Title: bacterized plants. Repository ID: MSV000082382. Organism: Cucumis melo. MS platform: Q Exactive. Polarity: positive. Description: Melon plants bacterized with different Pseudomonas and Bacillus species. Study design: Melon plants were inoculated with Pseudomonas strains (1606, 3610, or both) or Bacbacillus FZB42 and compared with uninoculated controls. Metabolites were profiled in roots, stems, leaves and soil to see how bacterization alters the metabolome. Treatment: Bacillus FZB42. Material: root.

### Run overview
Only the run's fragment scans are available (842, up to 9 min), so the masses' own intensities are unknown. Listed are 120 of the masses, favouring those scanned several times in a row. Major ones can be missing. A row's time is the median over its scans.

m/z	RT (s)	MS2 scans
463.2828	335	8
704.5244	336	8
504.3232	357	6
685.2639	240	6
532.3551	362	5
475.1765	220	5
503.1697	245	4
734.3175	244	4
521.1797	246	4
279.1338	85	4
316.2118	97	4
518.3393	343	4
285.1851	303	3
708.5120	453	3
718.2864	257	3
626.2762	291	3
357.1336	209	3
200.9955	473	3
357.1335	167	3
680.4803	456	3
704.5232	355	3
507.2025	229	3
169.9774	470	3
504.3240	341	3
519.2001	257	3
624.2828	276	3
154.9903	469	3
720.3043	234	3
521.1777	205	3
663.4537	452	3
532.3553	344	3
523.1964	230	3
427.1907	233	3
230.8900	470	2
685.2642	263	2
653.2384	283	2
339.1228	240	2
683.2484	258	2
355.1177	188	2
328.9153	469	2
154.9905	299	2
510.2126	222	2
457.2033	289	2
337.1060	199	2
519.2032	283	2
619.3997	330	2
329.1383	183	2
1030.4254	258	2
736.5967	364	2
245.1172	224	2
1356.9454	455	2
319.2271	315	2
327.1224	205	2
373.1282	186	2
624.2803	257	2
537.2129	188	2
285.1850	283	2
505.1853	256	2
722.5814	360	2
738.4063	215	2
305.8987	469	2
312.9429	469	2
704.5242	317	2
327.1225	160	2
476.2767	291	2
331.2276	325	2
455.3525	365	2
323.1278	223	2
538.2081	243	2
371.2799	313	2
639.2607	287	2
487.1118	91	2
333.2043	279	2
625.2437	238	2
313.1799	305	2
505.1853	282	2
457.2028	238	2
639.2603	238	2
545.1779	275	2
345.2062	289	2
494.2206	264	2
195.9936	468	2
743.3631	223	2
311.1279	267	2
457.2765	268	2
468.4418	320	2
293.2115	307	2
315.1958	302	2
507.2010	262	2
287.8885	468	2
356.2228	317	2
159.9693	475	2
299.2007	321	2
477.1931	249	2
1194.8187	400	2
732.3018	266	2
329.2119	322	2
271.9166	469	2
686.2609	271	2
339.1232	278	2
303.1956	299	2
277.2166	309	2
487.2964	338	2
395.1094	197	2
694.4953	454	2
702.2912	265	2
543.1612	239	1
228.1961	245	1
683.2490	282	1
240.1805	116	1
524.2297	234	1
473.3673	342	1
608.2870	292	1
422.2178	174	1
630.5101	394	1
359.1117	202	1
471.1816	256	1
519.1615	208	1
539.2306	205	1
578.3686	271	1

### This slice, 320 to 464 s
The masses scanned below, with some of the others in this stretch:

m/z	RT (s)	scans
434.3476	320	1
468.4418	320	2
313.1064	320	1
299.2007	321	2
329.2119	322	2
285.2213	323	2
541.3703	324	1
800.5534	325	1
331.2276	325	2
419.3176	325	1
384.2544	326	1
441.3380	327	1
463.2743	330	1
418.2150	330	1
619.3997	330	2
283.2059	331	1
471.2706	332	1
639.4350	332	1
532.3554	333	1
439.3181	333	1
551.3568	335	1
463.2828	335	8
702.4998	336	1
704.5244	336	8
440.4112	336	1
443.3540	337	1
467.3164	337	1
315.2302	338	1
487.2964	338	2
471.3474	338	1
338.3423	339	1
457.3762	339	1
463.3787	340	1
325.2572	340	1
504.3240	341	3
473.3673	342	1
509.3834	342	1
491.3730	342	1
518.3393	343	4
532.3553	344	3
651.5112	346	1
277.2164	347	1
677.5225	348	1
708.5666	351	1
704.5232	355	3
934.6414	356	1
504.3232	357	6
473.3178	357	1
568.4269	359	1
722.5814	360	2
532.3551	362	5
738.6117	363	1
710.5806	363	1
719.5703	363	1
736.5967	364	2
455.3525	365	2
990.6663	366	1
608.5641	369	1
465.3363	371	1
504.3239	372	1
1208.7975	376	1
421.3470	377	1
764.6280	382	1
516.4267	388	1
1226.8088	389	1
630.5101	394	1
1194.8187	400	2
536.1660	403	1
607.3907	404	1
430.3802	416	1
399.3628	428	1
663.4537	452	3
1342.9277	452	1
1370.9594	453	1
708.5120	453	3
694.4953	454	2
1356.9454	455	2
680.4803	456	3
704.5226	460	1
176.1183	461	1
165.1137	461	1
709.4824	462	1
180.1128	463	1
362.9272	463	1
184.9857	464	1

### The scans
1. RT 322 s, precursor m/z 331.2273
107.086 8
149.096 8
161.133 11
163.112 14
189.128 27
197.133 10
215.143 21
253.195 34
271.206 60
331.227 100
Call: Composition C21H31O3+; not identified further. Likely class: Prenol lipids.
Assigned peaks:
107.086 = C8H11+
149.096 = C10H13O+ (loss of C11H18O2)
161.133 = C12H17+ (loss of C9H14O3)
163.112 = C11H15O+ (loss of C10H16O2)
189.128 = C13H17O+ (loss of C8H14O2)
197.133 = C15H17+ (loss of C6H14O3)
215.143 = C15H19O+ (loss of C6H12O2)
253.195 = C19H25+ (loss of C2H6O3)
271.206 = C19H27O+ (loss of C2H4O2)
331.227 = C21H31O3+ (precursor)

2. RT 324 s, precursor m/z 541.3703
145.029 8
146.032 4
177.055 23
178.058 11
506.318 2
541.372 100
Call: C28H54NaO8+; most likely C28H54O8 as [M+Na]+. No structure assigned. Likely class: Glycerolipids. Another ion of the same compound would help confirm this.
Assigned peaks:
145.029 = C9H5O2+
177.055 = C10H9O3+
541.372 = C28H54NaO8+ (precursor)

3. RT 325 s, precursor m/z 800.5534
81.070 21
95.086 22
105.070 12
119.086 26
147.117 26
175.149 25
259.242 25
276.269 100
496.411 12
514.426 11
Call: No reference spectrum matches. No formula scored well. Small ions: 147.117 C11H15+, 119.086 C9H11+, 105.070 C8H9+, 95.086 C7H11+, 81.070 C6H9+.

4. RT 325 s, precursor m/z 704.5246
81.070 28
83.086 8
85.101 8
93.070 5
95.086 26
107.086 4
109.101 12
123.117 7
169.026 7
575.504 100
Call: Composition C38H75NO8P+; not identified further. Likely class: Glycerophospholipids.
Assigned peaks:
81.070 = C6H9+
83.086 = C6H11+
85.101 = C6H13+
93.070 = C7H9+
95.086 = C7H11+
107.086 = C8H11+
109.101 = C8H13+
123.117 = C9H15+
169.026 = C4H10O5P+
575.504 = C37H67O4+

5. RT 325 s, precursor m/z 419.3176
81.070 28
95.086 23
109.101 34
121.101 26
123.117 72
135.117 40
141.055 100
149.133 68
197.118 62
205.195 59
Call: C26H43O4+; most likely C26H42O4 as [M+H]+. No structure assigned.
Assigned peaks:
81.070 = C6H9+
95.086 = C7H11+
109.101 = C8H13+
121.101 = C9H13+
123.117 = C9H15+
135.117 = C10H15+
141.055 = C7H9O3+
149.133 = C11H17+
197.118 = C11H17O3+
205.195 = C15H25+

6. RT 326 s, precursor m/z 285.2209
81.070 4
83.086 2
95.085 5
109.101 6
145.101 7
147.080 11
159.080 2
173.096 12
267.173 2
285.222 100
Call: Composition C20H29O+; not identified further. Likely class: Prenol lipids.
Assigned peaks:
81.070 = C6H9+
83.086 = C6H11+
95.085 = C7H11+ (loss of C13H18O)
109.101 = C8H13+ (loss of C12H16O)
145.101 = C11H13+ (loss of C9H16O)
147.080 = C10H11O+ (loss of C10H18)
159.080 = C11H11O+ (loss of C9H18)
173.096 = C12H13O+ (loss of C8H16)
285.222 = C20H29O+ (precursor)

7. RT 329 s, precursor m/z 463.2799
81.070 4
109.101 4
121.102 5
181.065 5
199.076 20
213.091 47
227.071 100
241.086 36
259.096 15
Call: Likely siloxane background ion. This scan alone may not settle the call.

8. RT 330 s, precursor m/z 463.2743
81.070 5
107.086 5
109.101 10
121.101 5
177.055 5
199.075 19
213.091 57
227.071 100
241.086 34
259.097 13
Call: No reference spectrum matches. No formula scored well. Small ions: 121.101 C9H13+, 109.101 C8H13+.

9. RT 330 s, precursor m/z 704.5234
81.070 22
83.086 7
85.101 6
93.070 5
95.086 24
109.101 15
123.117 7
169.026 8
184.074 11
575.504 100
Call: Composition C38H75NO8P+; not identified further.
Assigned peaks:
81.070 = C6H9+
83.086 = C6H11+
85.101 = C6H13+
93.070 = C7H9+
95.086 = C7H11+
109.101 = C8H13+
123.117 = C9H15+
169.026 = C4H10O5P+
184.074 = C5H15NO4P+
575.504 = C37H67O4+

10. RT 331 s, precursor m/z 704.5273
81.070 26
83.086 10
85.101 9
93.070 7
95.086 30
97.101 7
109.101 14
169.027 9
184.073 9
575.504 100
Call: Tentatively CCCCCC=CCC=CCCCCCCCC(=O)OC(COC(=O)CCCCCCCCCCCCCCC)COP(=O)(O)OC or a related isomer (C38H71O8P, [M+NH4]+). Likely class: Glycerophospholipids.
Assigned peaks:
81.070 = C6H9+
83.086 = C6H11+
85.101 = C6H13+
93.070 = C7H9+
95.086 = C7H11+
97.101 = C7H13+
109.101 = C8H13+
169.027 = C4H10O5P+
184.073 = C5H15NO4P+
575.504 = C37H67O4+

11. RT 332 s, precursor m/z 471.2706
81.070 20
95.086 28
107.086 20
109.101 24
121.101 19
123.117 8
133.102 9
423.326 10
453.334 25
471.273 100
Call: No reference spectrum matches. No formula scored well. Small ions: 133.102 C10H13+, 123.117 C9H15+, 121.101 C9H13+, 109.101 C8H13+, 107.086 C8H11+, 95.086 C7H11+, 81.070 C6H9+.

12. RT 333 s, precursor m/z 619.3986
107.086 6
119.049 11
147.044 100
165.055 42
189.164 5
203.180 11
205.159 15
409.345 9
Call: Tentatively 3-O-cis-Coumaroylmaslinic acid, CC1(C)CCC2(C(=O)O)CCC3(C)C(=CCC4C5(C)CC(O)C(OC(=O)C=Cc6ccc(O)cc6)C(C)(C)C5CCC43C)C2C1 or a related isomer (C39H54O6, [M+H]+). Likely class: Prenol lipids.
Assigned peaks:
107.086 = C8H11+
119.049 = C8H7O+
147.044 = C9H7O2+
165.055 = C9H9O3+
189.164 = C14H21+
203.180 = C15H23+
205.159 = C14H21O+
409.345 = C29H45O+
Structure candidates for C39H54O6 [M+H]+, most likely first:
3-O-cis-Coumaroylmaslinic acid, CC1(C)CCC2(C(=O)O)CCC3(C)C(=CCC4C5(C)CC(O)C(OC(=O)C=Cc6ccc(O)cc6)C(C)(C)C5CCC43C)C2C1, p=19%
CC1CCC2(C(=O)O)CCC3(C)C(=CCC4C5(C)CC(O)C(OC(=O)C=Cc6ccc(O)cc6)C(C)(C)C5CCC43C)C2C1C, p=8%
none of these, p=73%

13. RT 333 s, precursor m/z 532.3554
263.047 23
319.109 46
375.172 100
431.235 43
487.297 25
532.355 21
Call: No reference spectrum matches. Tentative formulas, best first: C31H51NO4P+ 0.39. Mass differences fit C2H7N to 487.297.

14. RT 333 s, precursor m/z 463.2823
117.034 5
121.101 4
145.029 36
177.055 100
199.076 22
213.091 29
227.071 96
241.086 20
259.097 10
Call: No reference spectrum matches. Tentative formulas, best first: C23H44O7P+ 0.59; C28H40NaO4+ 0.09. The first would be C23H43O7P as [M+H]+. Under C23H44O7P+: assigned ions: 213.091 C14H13O2+, 199.076 C13H11O2+, 177.055 C10H9O3+, 145.029 C9H5O2+, 121.101 C9H13+, 117.034 C8H5O+.

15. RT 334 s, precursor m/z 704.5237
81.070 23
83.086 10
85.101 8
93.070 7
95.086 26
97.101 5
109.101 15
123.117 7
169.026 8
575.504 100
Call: Composition C38H75NO8P+; not identified further. Likely class: Glycerophospholipids.
Assigned peaks:
81.070 = C6H9+
83.086 = C6H11+
85.101 = C6H13+
93.070 = C7H9+
95.086 = C7H11+
97.101 = C7H13+
109.101 = C8H13+
123.117 = C9H15+
169.026 = C4H10O5P+
575.504 = C37H67O4+

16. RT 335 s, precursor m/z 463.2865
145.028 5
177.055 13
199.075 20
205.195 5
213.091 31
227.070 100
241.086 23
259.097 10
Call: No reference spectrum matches. Tentative formulas, best first: C30H39O4+ 0.24.

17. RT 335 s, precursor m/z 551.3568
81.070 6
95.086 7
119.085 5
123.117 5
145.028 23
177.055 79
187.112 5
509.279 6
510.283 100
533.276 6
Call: Tentative composition C29H52NaO8+. Another ion of the same compound would help confirm this.
Assigned peaks:
81.070 = C6H9+
95.086 = C7H11+
119.085 = C9H11+
123.117 = C9H15+
145.028 = C9H5O2+
177.055 = C10H9O3+
187.112 = C13H15O+

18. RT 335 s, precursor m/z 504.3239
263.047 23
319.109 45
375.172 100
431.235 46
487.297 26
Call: [M+NH4]+ of C29H43O4P; best candidate, uncertain: CC(C)(C)c1cc2c(c(C(C)(C)C)c1)OP(=O)(O)Oc1c(cc(C(C)(C)C)cc1C(C)(C)C)C2.
Assigned peaks:
263.047 = C13H12O4P+
319.109 = C17H20O4P+ (loss of C12H27N)
375.172 = C21H28O4P+ (loss of C8H19N)
431.235 = C25H36O4P+ (loss of C4H11N)
487.297 = C29H44O4P+ (loss of NH3)
Structure candidates for C29H43O4P [M+NH4]+, most likely first:
CC(C)(C)c1cc2c(c(C(C)(C)C)c1)OP(=O)(O)Oc1c(cc(C(C)(C)C)cc1C(C)(C)C)C2, p=63%
none of these, p=37%

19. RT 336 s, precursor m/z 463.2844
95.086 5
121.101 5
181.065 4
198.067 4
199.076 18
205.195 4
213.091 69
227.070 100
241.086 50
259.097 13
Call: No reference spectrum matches. Tentative formulas, best first: C30H39O4+ 0.82; C22H43N2O6S+ 0.16. The first would be C30H38O4 as [M+H]+. Under C30H39O4+: assigned product ions: 259.097 C15H15O4+, 241.086 C15H13O3+, 227.070 C14H11O3+, 213.091 C14H13O2+, 205.195 C15H25+, 199.076 C13H11O2+, 181.065 C13H9O+, 121.101 C9H13+, 95.086 C7H11+.

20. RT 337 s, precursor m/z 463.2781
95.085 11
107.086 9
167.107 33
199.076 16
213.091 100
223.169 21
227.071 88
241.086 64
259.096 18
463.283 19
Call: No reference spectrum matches. No formula scored well. Small ions: 107.086 C8H11+, 95.085 C7H11+.

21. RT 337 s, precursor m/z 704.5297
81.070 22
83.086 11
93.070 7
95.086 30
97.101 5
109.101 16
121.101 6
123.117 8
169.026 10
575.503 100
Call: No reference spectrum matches. Tentative formulas, best first: C38H74NO10+ 0.42. Small ions: 123.117 C9H15+, 121.101 C9H13+, 109.101 C8H13+, 97.101 C7H13+, 95.086 C7H11+, 93.070 C7H9+, 83.086 C6H11+, 81.070 C6H9+.

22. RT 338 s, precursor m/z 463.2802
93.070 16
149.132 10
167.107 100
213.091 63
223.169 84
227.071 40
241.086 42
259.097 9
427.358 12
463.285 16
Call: Likely siloxane background ion. This scan alone may not settle the call.

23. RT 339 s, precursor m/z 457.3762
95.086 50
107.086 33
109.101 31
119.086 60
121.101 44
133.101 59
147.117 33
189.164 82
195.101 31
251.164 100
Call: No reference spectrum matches. Tentative formulas, best first: C24H49N4O4+ 0.14. Small ions: 147.117 C11H15+, 133.101 C10H13+, 121.101 C9H13+, 119.086 C9H11+, 109.101 C8H13+, 107.086 C8H11+, 95.086 C7H11+.

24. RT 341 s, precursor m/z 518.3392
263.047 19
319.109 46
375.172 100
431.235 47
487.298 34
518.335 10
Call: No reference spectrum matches. Tentative formulas, best first: C30H49NO4P+ 0.24. Mass differences fit CH5N to 487.298.

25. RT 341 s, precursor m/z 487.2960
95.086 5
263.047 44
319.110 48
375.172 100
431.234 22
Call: Comes out with scan 18, and together they fit one molecule, C29H43O4P, as [M+NH4]+ there and [M+H]+ here. [M+H]+ of C29H43O4P; best candidate, uncertain: CC(C)(C)c1cc2c(c(C(C)(C)C)c1)OP(=O)(O)Oc1c(cc(C(C)(C)C)cc1C(C)(C)C)C2.
Assigned peaks:
95.086 = C7H11+
263.047 = C13H12O4P+
319.110 = C17H20O4P+ (loss of C12H24)
375.172 = C21H28O4P+ (loss of C8H16)
431.234 = C25H36O4P+ (loss of C4H8)
Structure candidates for C29H43O4P [M+H]+, most likely first:
CC(C)(C)c1cc2c(c(C(C)(C)C)c1)OP(=O)(O)Oc1c(cc(C(C)(C)C)cc1C(C)(C)C)C2, p=54%
CC(C)(C)c1ccc2c(C(C)(C)C)c1Cc1c(C(C)(C)C)ccc(c1C(C)(C)C)OP(=O)(O)O2, p=4%
COP1(=O)Oc2c(cc(C(C)(C)C)cc2C(C)(C)C)-c2cc(C(C)(C)C)cc(C(C)(C)C)c2O1, p=4%
CC(C)(C)c1cc2c(c(C(C)(C)C)c1)Cc1c(cc(C(C)(C)C)cc1C(C)(C)C)OP(=O)(O)O2, p=4%
none of these, p=34%

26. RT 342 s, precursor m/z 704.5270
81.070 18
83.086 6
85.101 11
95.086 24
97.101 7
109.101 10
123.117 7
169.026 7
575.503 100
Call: Tentatively CCCCCC=CCC=CCCCCCCCC(=O)OC(COC(=O)CCCCCCCCCCCCCCC)COP(=O)(O)OC or a related isomer (C38H71O8P, [M+NH4]+).
Assigned peaks:
81.070 = C6H9+
83.086 = C6H11+
85.101 = C6H13+
95.086 = C7H11+
97.101 = C7H13+
109.101 = C8H13+
123.117 = C9H15+
169.026 = C4H10O5P+
575.503 = C37H67O4+

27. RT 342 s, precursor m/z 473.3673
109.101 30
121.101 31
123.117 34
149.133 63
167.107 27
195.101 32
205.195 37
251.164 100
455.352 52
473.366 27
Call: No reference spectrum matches. No formula scored well. Small ions: 149.133 C11H17+, 123.117 C9H15+, 121.101 C9H13+, 109.101 C8H13+.

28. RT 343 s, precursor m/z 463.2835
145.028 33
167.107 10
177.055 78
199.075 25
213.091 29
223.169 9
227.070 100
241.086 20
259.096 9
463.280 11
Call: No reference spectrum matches. Tentative formulas, best first: C30H39O4+ 0.34; C23H44O7P+ 0.20.

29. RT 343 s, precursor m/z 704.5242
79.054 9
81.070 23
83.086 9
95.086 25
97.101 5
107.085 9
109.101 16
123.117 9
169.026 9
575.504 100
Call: Composition C38H75NO8P+; not identified further. Likely class: Glycerophospholipids.
Assigned peaks:
79.054 = C6H7+
81.070 = C6H9+
83.086 = C6H11+
95.086 = C7H11+
97.101 = C7H13+
107.085 = C8H11+
109.101 = C8H13+
123.117 = C9H15+
169.026 = C4H10O5P+
575.504 = C37H67O4+

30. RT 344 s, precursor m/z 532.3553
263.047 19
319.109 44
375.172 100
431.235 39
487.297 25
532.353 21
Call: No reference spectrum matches. Tentative formulas, best first: C31H51NO4P+ 0.37. Mass differences fit C2H7N to 487.297.

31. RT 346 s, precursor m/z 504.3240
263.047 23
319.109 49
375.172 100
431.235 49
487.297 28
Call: [M+NH4]+ of C29H43O4P; best candidate, uncertain: CC(C)(C)c1cc2c(c(C(C)(C)C)c1)OP(=O)(O)Oc1c(cc(C(C)(C)C)cc1C(C)(C)C)C2.
Assigned peaks:
263.047 = C13H12O4P+
319.109 = C17H20O4P+ (loss of C12H27N)
375.172 = C21H28O4P+ (loss of C8H19N)
431.235 = C25H36O4P+ (loss of C4H11N)
487.297 = C29H44O4P+ (loss of NH3)
Structure candidates for C29H43O4P [M+NH4]+, most likely first:
CC(C)(C)c1cc2c(c(C(C)(C)C)c1)OP(=O)(O)Oc1c(cc(C(C)(C)C)cc1C(C)(C)C)C2, p=63%
none of these, p=37%

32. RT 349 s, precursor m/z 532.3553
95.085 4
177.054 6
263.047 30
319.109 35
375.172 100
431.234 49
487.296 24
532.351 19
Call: Level 4: C31H50NO4P | [M+H]+.
Assigned peaks:
95.085 = C7H11+
263.047 = C13H12O4P+
319.109 = C17H20O4P+
375.172 = C21H28O4P+ (loss of C10H23N)
431.234 = C25H36O4P+ (loss of C6H15N)
487.296 = C29H44O4P+ (loss of C2H7N)
532.351 = C31H51NO4P+ (precursor)

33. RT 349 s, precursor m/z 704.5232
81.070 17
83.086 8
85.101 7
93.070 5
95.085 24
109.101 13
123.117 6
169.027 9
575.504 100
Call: Composition C38H75NO8P+; not identified further.
Assigned peaks:
81.070 = C6H9+
83.086 = C6H11+
85.101 = C6H13+
93.070 = C7H9+
95.085 = C7H11+
109.101 = C8H13+
123.117 = C9H15+
169.027 = C4H10O5P+
575.504 = C37H67O4+

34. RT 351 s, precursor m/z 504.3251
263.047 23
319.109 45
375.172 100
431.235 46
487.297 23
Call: [M+NH4]+ of C29H43O4P; best candidate, uncertain: CC(C)(C)c1cc2c(c(C(C)(C)C)c1)OP(=O)(O)Oc1c(cc(C(C)(C)C)cc1C(C)(C)C)C2.
Assigned peaks:
263.047 = C13H12O4P+
319.109 = C17H20O4P+ (loss of C12H27N)
375.172 = C21H28O4P+ (loss of C8H19N)
431.235 = C25H36O4P+ (loss of C4H11N)
487.297 = C29H44O4P+ (loss of NH3)
Structure candidates for C29H43O4P [M+NH4]+, most likely first:
CC(C)(C)c1cc2c(c(C(C)(C)C)c1)OP(=O)(O)Oc1c(cc(C(C)(C)C)cc1C(C)(C)C)C2, p=63%
none of these, p=37%

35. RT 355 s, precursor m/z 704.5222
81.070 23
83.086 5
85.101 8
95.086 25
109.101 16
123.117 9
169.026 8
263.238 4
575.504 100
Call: Composition C38H75NO8P+; not identified further. Likely class: Glycerophospholipids.
Assigned peaks:
81.070 = C6H9+
83.086 = C6H11+
85.101 = C6H13+
95.086 = C7H11+
109.101 = C8H13+
123.117 = C9H15+
169.026 = C4H10O5P+
263.238 = C18H31O+
575.504 = C37H67O4+

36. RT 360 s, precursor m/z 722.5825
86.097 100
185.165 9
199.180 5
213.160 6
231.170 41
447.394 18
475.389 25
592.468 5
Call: Tentative composition C40H76N5O6+. This scan alone may not settle the call.
Assigned peaks:
86.097 = C5H12N+
185.165 = C10H21N2O+
199.180 = C11H23N2O+
213.160 = C11H21N2O2+
231.170 = C11H23N2O3+
447.394 = C28H51N2O2+
592.468 = C34H62N3O5+ (loss of C6H14N2O)

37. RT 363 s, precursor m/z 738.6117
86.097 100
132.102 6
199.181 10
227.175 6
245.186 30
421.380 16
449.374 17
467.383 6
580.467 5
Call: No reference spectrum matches. No formula scored well. Small ions: 86.097 C5H12N+. Often a marker: 86.097 (leucine or isoleucine immonium); isomers are possible.

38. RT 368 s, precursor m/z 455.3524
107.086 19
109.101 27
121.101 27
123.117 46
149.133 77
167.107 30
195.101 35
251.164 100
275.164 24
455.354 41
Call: Composition C30H47O3+; not identified further.
Assigned peaks:
107.086 = C8H11+
109.101 = C8H13+
121.101 = C9H13+
123.117 = C9H15+
149.133 = C11H17+
167.107 = C10H15O2+
195.101 = C11H15O3+
251.164 = C15H23O3+
275.164 = C17H23O3+ (loss of C13H24)
455.354 = C30H47O3+ (precursor)

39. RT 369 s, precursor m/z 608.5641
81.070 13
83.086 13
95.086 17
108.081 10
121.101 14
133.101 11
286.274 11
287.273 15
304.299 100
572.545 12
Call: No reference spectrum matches. Tentative formulas, best first: C38H74NO4+ 0.50. Under C38H74NO4+: fragments: 304.299 C21H38N+, 287.273 C21H35+, 286.274 C17H36NO2+, 133.101 C10H13+, 121.101 C9H13+, 95.086 C7H11+, 83.086 C6H11+, 81.070 C6H9+.

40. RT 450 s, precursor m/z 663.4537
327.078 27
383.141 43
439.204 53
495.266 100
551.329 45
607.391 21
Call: [M+H]+ of C42H63O4P, probably Tris(2,4-di-tert-butylphenyl)phosphate, CC(C)(C)c1ccc(OP(=O)(Oc2ccc(C(C)(C)C)cc2C(C)(C)C)Oc2ccc(C(C)(C)C)cc2C(C)(C)C)c(C(C)(C)C)c1.
Assigned peaks:
327.078 = C18H16O4P+
383.141 = C22H24O4P+
439.204 = C26H32O4P+
495.266 = C30H40O4P+ (loss of C12H24)
551.329 = C34H48O4P+ (loss of C8H16)
607.391 = C38H56O4P+ (loss of C4H8)
Structure candidates for C42H63O4P [M+H]+, most likely first:
Tris(2,4-di-tert-butylphenyl)phosphate, CC(C)(C)c1ccc(OP(=O)(Oc2ccc(C(C)(C)C)cc2C(C)(C)C)Oc2ccc(C(C)(C)C)cc2C(C)(C)C)c(C(C)(C)C)c1, p=77%
tris(3,5-ditert-butylphenyl) phosphate, CC(C)(C)c1cc(OP(=O)(Oc2cc(C(C)(C)C)cc(C(C)(C)C)c2)Oc2cc(C(C)(C)C)cc(C(C)(C)C)c2)cc(C(C)(C)C)c1, p=4%
none of these, p=19%

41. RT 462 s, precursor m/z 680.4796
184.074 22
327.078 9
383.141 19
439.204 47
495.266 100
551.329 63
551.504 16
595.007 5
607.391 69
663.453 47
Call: Elutes with scan 40, and together they fit one molecule, C42H63O4P, as [M+H]+ there and [M+NH4]+ here. So this ion is probably C42H67NO4P+.
Assigned peaks:
184.074 = C5H15NO4P+
327.078 = C18H16O4P+
383.141 = C22H24O4P+
439.204 = C26H32O4P+
495.266 = C30H40O4P+ (loss of C12H27N)
551.329 = C34H48O4P+ (loss of C8H19N)
607.391 = C38H56O4P+ (loss of C4H11N)
663.453 = C42H64O4P+ (loss of NH3)

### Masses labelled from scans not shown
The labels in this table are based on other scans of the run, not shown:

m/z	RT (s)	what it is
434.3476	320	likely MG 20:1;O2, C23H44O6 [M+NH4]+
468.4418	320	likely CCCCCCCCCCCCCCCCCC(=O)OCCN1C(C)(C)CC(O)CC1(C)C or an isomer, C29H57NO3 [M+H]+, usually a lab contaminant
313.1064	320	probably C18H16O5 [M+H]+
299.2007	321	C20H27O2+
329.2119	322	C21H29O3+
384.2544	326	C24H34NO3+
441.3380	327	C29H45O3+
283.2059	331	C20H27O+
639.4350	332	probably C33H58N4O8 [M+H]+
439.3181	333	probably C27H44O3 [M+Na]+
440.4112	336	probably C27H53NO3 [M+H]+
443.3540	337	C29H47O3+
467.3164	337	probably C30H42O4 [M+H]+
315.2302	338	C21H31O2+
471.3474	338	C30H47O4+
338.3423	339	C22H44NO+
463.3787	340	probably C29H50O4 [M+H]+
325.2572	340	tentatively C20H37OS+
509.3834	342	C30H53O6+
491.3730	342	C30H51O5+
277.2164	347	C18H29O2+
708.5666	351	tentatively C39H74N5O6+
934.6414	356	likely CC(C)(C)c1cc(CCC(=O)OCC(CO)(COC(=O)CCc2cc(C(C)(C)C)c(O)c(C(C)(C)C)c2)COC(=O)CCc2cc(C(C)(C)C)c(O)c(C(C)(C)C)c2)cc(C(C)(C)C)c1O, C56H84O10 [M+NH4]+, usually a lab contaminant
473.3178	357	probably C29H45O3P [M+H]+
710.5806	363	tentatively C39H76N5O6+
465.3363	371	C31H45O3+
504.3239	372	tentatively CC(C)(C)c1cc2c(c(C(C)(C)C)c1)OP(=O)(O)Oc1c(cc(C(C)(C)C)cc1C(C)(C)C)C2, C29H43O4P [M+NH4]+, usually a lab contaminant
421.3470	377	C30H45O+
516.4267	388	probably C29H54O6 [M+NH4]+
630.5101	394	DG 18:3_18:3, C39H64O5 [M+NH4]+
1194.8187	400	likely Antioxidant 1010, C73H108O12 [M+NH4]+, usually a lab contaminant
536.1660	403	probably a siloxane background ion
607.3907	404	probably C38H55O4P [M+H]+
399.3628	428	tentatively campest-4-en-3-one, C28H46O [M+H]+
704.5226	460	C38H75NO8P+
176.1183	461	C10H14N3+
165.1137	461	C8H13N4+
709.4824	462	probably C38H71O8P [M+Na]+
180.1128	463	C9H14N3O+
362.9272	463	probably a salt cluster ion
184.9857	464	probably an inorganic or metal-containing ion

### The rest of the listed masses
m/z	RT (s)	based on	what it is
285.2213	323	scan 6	C20H29O+
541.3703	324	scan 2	probably C28H54O8 [M+Na]+
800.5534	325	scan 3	unknown
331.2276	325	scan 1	C21H31O3+
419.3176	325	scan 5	probably C26H42O4 [M+H]+
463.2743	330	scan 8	unknown
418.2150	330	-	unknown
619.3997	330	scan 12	tentatively 3-O-cis-Coumaroylmaslinic acid or an isomer, C39H54O6 [M+H]+
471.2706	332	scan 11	unknown
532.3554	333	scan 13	unknown
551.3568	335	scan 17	tentatively C29H52NaO8+
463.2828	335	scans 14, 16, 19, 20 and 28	unknown
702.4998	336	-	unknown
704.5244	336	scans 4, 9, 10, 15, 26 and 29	tentatively CCCCCC=CCC=CCCCCCCCC(=O)OC(COC(=O)CCCCCCCCCCCCCCC)COP(=O)(O)OC or an isomer, C38H71O8P [M+NH4]+
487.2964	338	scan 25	tentatively CC(C)(C)c1cc2c(c(C(C)(C)C)c1)OP(=O)(O)Oc1c(cc(C(C)(C)C)cc1C(C)(C)C)C2, C29H43O4P [M+H]+, usually a lab contaminant
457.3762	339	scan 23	unknown
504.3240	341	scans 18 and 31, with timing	probably [M+NH4]+ of the molecule that gives 487.2964 (C29H43O4P), usually a lab contaminant
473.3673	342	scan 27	unknown
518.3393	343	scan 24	unknown
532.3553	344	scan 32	probably C31H50NO4P [M+H]+
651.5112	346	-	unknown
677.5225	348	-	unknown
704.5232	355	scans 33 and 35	C38H75NO8P+
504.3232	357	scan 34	tentatively CC(C)(C)c1cc2c(c(C(C)(C)C)c1)OP(=O)(O)Oc1c(cc(C(C)(C)C)cc1C(C)(C)C)C2, C29H43O4P [M+NH4]+, usually a lab contaminant
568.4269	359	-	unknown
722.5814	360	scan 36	tentatively C40H76N5O6+
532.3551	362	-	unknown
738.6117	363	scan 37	unknown
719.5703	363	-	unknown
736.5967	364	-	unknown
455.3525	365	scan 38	C30H47O3+
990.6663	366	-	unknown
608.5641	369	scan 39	unknown
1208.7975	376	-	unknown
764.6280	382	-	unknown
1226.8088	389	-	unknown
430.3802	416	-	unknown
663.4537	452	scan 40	likely Tris(2,4-di-tert-butylphenyl)phosphate, C42H63O4P [M+H]+, usually a lab contaminant
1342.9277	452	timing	probably [2M+NH4]+ of the molecule that gives 663.4537 (likely Tris(2,4-di-tert-butylphenyl)phosphate), usually a lab contaminant
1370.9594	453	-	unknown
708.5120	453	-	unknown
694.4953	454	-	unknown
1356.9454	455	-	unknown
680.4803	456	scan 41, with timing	probably [M+NH4]+ of the molecule that gives 663.4537 (likely Tris(2,4-di-tert-butylphenyl)phosphate), usually a lab contaminant

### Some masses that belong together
- At 338 s, 2 masses probably come from one molecule, tentatively CC(C)(C)c1cc2c(c(C(C)(C)C)c1)OP(=O)(O)Oc1c(cc(C(C)(C)C)cc1C(C)(C)C)C2 (C29H43O4P), usually a lab contaminant: 487.2964 [M+H]+ and 504.3240 [M+NH4]+.
- At 452 s, 3 masses probably come from one molecule, likely Tris(2,4-di-tert-butylphenyl)phosphate (C42H63O4P), usually a lab contaminant: 663.4537 [M+H]+, 680.4803 [M+NH4]+ and 1342.9277 [2M+NH4]+.